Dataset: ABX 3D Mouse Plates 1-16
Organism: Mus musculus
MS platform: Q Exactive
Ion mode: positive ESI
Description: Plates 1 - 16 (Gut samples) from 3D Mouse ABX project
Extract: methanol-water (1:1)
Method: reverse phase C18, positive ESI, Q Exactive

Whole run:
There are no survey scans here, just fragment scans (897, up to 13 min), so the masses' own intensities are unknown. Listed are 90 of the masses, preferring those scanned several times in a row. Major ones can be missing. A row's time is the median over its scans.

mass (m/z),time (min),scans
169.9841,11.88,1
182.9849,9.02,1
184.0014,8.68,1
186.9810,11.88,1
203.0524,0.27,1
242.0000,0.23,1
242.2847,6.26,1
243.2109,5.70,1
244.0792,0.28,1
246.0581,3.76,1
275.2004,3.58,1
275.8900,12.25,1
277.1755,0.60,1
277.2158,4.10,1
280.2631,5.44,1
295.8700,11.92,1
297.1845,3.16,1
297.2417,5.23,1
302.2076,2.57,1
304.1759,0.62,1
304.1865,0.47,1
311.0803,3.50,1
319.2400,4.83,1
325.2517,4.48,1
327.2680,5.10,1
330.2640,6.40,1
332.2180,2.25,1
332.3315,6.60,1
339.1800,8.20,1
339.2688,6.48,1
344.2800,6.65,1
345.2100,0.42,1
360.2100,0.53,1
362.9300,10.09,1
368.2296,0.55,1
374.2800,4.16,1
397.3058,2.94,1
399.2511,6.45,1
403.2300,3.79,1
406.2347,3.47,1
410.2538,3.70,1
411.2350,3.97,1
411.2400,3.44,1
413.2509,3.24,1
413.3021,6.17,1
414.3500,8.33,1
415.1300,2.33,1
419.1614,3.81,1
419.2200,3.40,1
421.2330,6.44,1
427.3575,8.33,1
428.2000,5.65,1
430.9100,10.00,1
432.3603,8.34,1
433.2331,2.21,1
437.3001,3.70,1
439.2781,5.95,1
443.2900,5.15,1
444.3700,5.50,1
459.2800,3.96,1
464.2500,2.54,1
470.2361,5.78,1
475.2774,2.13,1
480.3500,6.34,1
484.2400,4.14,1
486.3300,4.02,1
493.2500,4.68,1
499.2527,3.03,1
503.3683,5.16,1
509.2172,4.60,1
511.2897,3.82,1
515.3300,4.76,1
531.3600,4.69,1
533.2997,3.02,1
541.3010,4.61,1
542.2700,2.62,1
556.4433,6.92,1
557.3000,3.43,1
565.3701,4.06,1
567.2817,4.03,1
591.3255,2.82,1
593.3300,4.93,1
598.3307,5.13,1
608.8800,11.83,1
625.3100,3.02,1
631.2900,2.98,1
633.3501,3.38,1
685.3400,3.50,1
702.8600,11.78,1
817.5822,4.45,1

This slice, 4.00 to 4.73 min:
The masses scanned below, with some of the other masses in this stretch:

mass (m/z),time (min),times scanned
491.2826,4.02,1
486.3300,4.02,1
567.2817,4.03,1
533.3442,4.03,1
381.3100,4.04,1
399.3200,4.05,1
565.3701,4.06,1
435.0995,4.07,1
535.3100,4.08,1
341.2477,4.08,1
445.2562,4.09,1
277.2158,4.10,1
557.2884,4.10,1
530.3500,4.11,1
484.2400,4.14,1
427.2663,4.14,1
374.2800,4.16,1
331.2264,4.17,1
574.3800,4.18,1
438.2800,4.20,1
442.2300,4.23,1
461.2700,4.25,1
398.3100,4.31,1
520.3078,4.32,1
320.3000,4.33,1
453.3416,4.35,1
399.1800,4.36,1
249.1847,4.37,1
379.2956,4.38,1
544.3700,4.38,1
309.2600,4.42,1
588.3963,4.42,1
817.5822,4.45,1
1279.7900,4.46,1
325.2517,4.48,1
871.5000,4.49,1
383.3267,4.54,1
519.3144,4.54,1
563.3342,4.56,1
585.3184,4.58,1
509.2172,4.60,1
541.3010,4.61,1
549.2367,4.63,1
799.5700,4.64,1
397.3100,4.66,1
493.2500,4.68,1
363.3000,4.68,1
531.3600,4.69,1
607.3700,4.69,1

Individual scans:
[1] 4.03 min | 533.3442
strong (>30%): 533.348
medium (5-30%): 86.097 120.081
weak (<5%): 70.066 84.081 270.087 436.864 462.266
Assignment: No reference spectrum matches. Formula: undetermined. By mass alone: 120.081 C8H10N+, 86.097 C5H12N+, 84.081 C5H10N+, 70.066 C4H8N+.

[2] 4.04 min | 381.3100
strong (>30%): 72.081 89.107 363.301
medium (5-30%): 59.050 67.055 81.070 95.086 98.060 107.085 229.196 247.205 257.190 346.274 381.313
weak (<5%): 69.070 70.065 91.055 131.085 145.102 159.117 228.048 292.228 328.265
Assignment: C22H41N2O3+; most likely C22H40N2O3 as [M+H]+. No structure assigned. Estimated probability 0.82.
Assigned peaks:
- 59.050: C3H7O+
- 67.055: C5H7+
- 72.081: C4H10N+
- 81.070: C6H9+
- 89.107: C4H13N2+
- 95.086: C7H11+
- 98.060: C5H8NO+
- 107.085: C8H11+
- 247.205: C17H27O+
- 328.265: C22H34NO+
- 346.274: C22H36NO2+
- 363.301: C22H39N2O2+
- 381.313: precursor
Possible structures for C22H40N2O3 [M+H]+ (probability):
- CCCCCC(O)C=CC1CCC(=O)C1CCCCC(=O)NCCCCN (in silico), p=11%
- not listed, p=89%

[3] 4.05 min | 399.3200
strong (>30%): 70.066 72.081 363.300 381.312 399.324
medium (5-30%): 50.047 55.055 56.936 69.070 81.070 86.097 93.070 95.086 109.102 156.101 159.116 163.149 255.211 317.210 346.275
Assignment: C22H43N2O4+; most likely C22H42N2O4 as [M+H]+. No structure assigned. Estimated probability 0.80.
Assigned peaks:
- 55.055: C4H7+
- 69.070: C5H9+
- 70.066: C4H8N+
- 72.081: C4H10N+
- 81.070: C6H9+
- 86.097: C5H12N+
- 93.070: C7H9+
- 95.086: C7H11+
- 109.102: C8H13+
- 159.116: C12H15+
- 163.149: C12H19+
- 255.211: C19H27+
- 346.275: C22H36NO2+
- 363.300: C22H39N2O2+
- 381.312: C22H41N2O3+
- 399.324: precursor

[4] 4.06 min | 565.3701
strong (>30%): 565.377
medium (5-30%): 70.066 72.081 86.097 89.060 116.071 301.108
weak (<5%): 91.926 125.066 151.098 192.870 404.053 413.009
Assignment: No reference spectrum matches. Formula: undetermined. By mass alone: 116.071 C5H10NO2+, 89.060 C4H9O2+, 86.097 C5H12N+, 72.081 C4H10N+, 70.066 C4H8N+.

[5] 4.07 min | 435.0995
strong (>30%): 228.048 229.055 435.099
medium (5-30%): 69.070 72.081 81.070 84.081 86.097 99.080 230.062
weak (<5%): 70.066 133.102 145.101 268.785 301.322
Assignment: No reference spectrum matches. Tentative formulas, best first: C14H19N4O12+, score 0.46. By mass alone: 86.097 C5H12N+, 84.081 C5H10N+, 81.070 C6H9+, 72.081 C4H10N+, 69.070 C5H9+.

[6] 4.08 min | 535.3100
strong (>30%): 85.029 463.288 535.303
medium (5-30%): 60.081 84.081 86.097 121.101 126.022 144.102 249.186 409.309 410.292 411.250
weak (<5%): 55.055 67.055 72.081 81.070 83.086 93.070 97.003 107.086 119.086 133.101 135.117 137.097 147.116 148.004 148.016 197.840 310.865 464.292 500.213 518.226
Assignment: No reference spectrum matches. Formula: undetermined. By mass alone: 147.116 C11H15+, 137.097 C9H13O+, 135.117 C10H15+, 133.101 C10H13+, 121.101 C9H13+, 119.086 C9H11+, 107.086 C8H11+, 93.070 C7H9+, 86.097 C5H12N+, 85.029 C4H5O2+, 84.081 C5H10N+, 83.086 C6H11+, 81.070 C6H9+, 72.081 C4H10N+, 67.055 C5H7+, 60.081 C3H10N+, 55.055 C4H7+.

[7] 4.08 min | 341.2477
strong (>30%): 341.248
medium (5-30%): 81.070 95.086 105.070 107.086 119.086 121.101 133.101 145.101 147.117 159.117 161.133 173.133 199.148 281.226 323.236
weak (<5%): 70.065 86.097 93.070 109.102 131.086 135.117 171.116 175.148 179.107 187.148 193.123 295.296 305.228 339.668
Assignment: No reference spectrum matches. Formula: undetermined. Losses from the precursor: 2 H2O to 305.228, C2H4O2 to 281.226. By mass alone: 173.133 C13H17+, 161.133 C12H17+, 159.117 C12H15+, 147.117 C11H15+, 145.101 C11H13+, 135.117 C10H15+, 133.101 C10H13+, 131.086 C10H11+, 121.101 C9H13+, 119.086 C9H11+, 109.102 C8H13+, 107.086 C8H11+, 105.070 C8H9+, 95.086 C7H11+, 93.070 C7H9+, 86.097 C5H12N+, 81.070 C6H9+, 70.065 C4H8N+.

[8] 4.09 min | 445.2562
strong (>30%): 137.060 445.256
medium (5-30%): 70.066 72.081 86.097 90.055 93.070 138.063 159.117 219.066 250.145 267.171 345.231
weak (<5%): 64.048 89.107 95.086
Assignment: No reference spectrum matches. Tentative formulas, best first: C22H33N6O4+, score 0.16. By mass alone: 159.117 C12H15+, 95.086 C7H11+, 93.070 C7H9+, 90.055 C3H8NO2+, 89.107 C4H13N2+, 86.097 C5H12N+, 72.081 C4H10N+, 70.066 C4H8N+.

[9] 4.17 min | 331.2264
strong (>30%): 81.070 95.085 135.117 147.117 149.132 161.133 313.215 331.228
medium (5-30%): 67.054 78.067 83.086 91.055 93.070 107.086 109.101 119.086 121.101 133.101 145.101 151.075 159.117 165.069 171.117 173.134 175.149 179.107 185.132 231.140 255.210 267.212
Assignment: Ion formula C21H31O3+; adduct and structure open. Estimated probability 0.99. Likely class: Steroids and steroid derivatives.
Assigned peaks:
- 67.054: C5H7+
- 81.070: C6H9+
- 83.086: C6H11+
- 91.055: C7H7+
- 93.070: C7H9+
- 95.085: C7H11+
- 107.086: C8H11+
- 109.101: C8H13+
- 119.086: C9H11+
- 121.101: C9H13+
- 133.101: C10H13+
- 135.117: C10H15+
- 145.101: C11H13+
- 147.117: C11H15+
- 149.132: C11H17+
- 151.075: C9H11O2+
- 159.117: C12H15+
- 161.133: C12H17+
- 171.117: C13H15+
- 173.134: C13H17+
- 175.149: C13H19+
- 179.107: C11H15O2+
- 185.132: C14H17+
- 255.210: C19H27+
- 267.212: C20H27+
- 331.228: precursor

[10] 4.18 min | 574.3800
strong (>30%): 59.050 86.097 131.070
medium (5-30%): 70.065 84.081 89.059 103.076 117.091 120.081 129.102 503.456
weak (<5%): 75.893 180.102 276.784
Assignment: Ion formula C26H56NO12+; adduct and structure open. Estimated probability 0.93.
Assigned peaks:
- 59.050: C3H7O+
- 89.059: C4H9O2+
- 103.076: C5H11O2+
- 117.091: C6H13O2+
- 131.070: C6H11O3+
- 180.102: C10H14NO2+

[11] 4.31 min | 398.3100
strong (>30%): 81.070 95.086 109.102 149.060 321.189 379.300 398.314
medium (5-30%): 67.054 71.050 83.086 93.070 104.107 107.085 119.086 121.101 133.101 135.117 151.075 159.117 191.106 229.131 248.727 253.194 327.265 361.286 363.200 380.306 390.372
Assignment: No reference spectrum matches. Formula: undetermined. By mass alone: 159.117 C12H15+, 135.117 C10H15+, 133.101 C10H13+, 121.101 C9H13+, 119.086 C9H11+, 109.102 C8H13+, 107.085 C8H11+, 104.107 C5H14NO+, 95.086 C7H11+, 93.070 C7H9+, 83.086 C6H11+, 81.070 C6H9+, 71.050 C4H7O+, 67.054 C5H7+.

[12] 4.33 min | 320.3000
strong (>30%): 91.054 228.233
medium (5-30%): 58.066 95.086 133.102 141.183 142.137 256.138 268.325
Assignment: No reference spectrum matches. Formula: undetermined. By mass alone: 95.086 C7H11+, 91.054 C7H7+, 58.066 C3H8N+.

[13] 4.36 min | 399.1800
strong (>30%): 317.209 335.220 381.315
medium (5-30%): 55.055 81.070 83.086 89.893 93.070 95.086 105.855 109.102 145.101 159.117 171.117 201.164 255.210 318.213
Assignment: C18H32NaO6S+; most likely C18H32O6S as [M+Na]+. No structure assigned. This scan alone may not settle the call. Estimated probability 0.82.
Assigned peaks:
- 55.055: C4H7+
- 81.070: C6H9+
- 83.086: C6H11+
- 93.070: C7H9+
- 95.086: C7H11+
- 109.102: C8H13+
- 145.101: C11H13+
- 159.117: C12H15+
- 171.117: C13H15+
- 201.164: C15H21+
- 317.209: C18H30NaO3+
- 335.220: C18H32NaO4+

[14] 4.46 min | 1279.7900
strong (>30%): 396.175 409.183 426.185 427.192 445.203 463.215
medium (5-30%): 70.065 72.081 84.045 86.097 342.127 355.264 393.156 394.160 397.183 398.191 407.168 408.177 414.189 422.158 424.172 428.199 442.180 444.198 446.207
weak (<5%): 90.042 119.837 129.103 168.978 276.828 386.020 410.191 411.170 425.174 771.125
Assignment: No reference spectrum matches. Formula: undetermined. By mass alone: 86.097 C5H12N+, 84.045 C4H6NO+, 72.081 C4H10N+, 70.065 C4H8N+.

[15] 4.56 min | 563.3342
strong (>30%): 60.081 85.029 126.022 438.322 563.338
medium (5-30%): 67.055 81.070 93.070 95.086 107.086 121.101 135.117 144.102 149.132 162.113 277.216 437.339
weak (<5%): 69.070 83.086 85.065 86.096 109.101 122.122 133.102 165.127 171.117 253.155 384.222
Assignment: C27H51N2O8S+; most likely C27H50N2O8S as [M+H]+. No structure assigned. Estimated probability 0.93.
Assigned peaks:
- 60.081: C3H10N+
- 67.055: C5H7+
- 69.070: C5H9+
- 81.070: C6H9+
- 83.086: C6H11+
- 85.029: C4H5O2+
- 85.065: C5H9O+
- 86.096: C5H12N+
- 93.070: C7H9+
- 95.086: C7H11+
- 107.086: C8H11+
- 109.101: C8H13+
- 121.101: C9H13+
- 126.022: C2H8NO3S+
- 133.102: C10H13+
- 135.117: C10H15+
- 144.102: C7H14NO2+
- 149.132: C11H17+
- 162.113: C7H16NO3+
- 165.127: C11H17O+
- 171.117: C13H15+
- 253.155: C13H21N2O3+
- 277.216: C18H29O2+
- 384.222: C20H34NO4S+
- 437.339: C25H45N2O4+
- 438.322: C25H44NO5+
- 563.338: precursor
Possible structures for C27H50N2O8S [M+H]+ (probability):
- C[N+](C)(C)CC(CC(=O)[O-])OC(=O)CCCCCCCC=CCCCCCCCC(=O)NCCS(=O)(=O)O (in silico), p=19%
- not listed, p=81%

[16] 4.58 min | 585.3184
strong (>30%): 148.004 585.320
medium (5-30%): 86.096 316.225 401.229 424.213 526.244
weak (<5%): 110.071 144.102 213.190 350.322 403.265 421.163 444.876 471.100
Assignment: Comes out with scan 15, and the two masses fit one molecule, C27H50N2O8S, as [M+H]+ there and [M+Na]+ here. The ion is then C27H50N2NaO8S+.
Assigned peaks:
- 86.096: C5H12N+
- 144.102: C7H14NO2+
- 316.225: C18H31NNaO2+
- 424.213: C20H35NNaO5S+
- 526.244: C24H41NNaO8S+
- 585.320: precursor
Possible structures for C27H50N2O8S [M+Na]+ (probability):
- C[N+](C)(C)CC(CC(=O)[O-])OC(=O)CCCCCCCC=CCCCCCCCC(=O)NCCS(=O)(=O)O (in silico), p=15%
- not listed, p=85%

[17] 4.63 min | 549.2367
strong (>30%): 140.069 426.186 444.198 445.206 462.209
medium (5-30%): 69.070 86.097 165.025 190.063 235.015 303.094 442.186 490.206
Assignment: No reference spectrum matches. Formula: undetermined. By mass alone: 86.097 C5H12N+, 69.070 C5H9+.

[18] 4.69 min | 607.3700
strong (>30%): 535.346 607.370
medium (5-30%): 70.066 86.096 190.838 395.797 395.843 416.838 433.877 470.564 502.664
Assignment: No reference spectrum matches. Formula: undetermined. By mass alone: 86.096 C5H12N+, 70.066 C4H8N+.

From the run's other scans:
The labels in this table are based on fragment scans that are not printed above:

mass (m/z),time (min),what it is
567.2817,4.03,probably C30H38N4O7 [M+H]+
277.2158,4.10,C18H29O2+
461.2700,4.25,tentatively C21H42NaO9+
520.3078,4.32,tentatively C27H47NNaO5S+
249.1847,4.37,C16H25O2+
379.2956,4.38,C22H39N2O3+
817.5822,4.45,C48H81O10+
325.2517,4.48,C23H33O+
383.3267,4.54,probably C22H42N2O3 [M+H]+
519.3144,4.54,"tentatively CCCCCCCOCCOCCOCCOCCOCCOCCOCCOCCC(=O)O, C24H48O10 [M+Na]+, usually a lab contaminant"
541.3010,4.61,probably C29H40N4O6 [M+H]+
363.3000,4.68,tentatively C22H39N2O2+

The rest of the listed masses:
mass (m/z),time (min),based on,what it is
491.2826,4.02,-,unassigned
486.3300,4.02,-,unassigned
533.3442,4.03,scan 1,unassigned
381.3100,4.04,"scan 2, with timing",probably [M+H-H2O]+ of the molecule that gives 399.3200 (C22H42N2O4)
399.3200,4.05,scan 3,probably C22H42N2O4 [M+H]+
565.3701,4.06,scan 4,unassigned
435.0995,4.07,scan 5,unassigned
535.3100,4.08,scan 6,unassigned
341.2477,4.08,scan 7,unassigned
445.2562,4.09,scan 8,unassigned
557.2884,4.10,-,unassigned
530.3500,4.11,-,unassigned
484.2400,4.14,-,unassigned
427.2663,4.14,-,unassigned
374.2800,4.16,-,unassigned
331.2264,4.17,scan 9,C21H31O3+
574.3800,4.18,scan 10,C26H56NO12+
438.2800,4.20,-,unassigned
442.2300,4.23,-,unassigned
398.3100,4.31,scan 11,unassigned
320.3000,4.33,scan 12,unassigned
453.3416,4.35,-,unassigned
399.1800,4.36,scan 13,probably C18H32O6S [M+Na]+
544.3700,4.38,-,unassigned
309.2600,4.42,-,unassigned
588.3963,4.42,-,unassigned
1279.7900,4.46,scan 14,unassigned
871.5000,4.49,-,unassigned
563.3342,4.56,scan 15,probably C27H50N2O8S [M+H]+
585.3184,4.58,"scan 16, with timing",probably [M+Na]+ of the molecule that gives 563.3342 (C27H50N2O8S)
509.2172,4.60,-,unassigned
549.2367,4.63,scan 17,unassigned
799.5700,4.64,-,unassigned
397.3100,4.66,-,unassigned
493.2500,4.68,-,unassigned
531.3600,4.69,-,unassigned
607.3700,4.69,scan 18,unassigned

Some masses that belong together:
- At 4.05 min, 2 masses probably come from one molecule, C22H42N2O4: 399.3200 [M+H]+ and 381.3100 [M+H-H2O]+.
- At 4.56 min, 2 masses probably come from one molecule, C27H50N2O8S: 563.3342 [M+H]+ and 585.3184 [M+Na]+.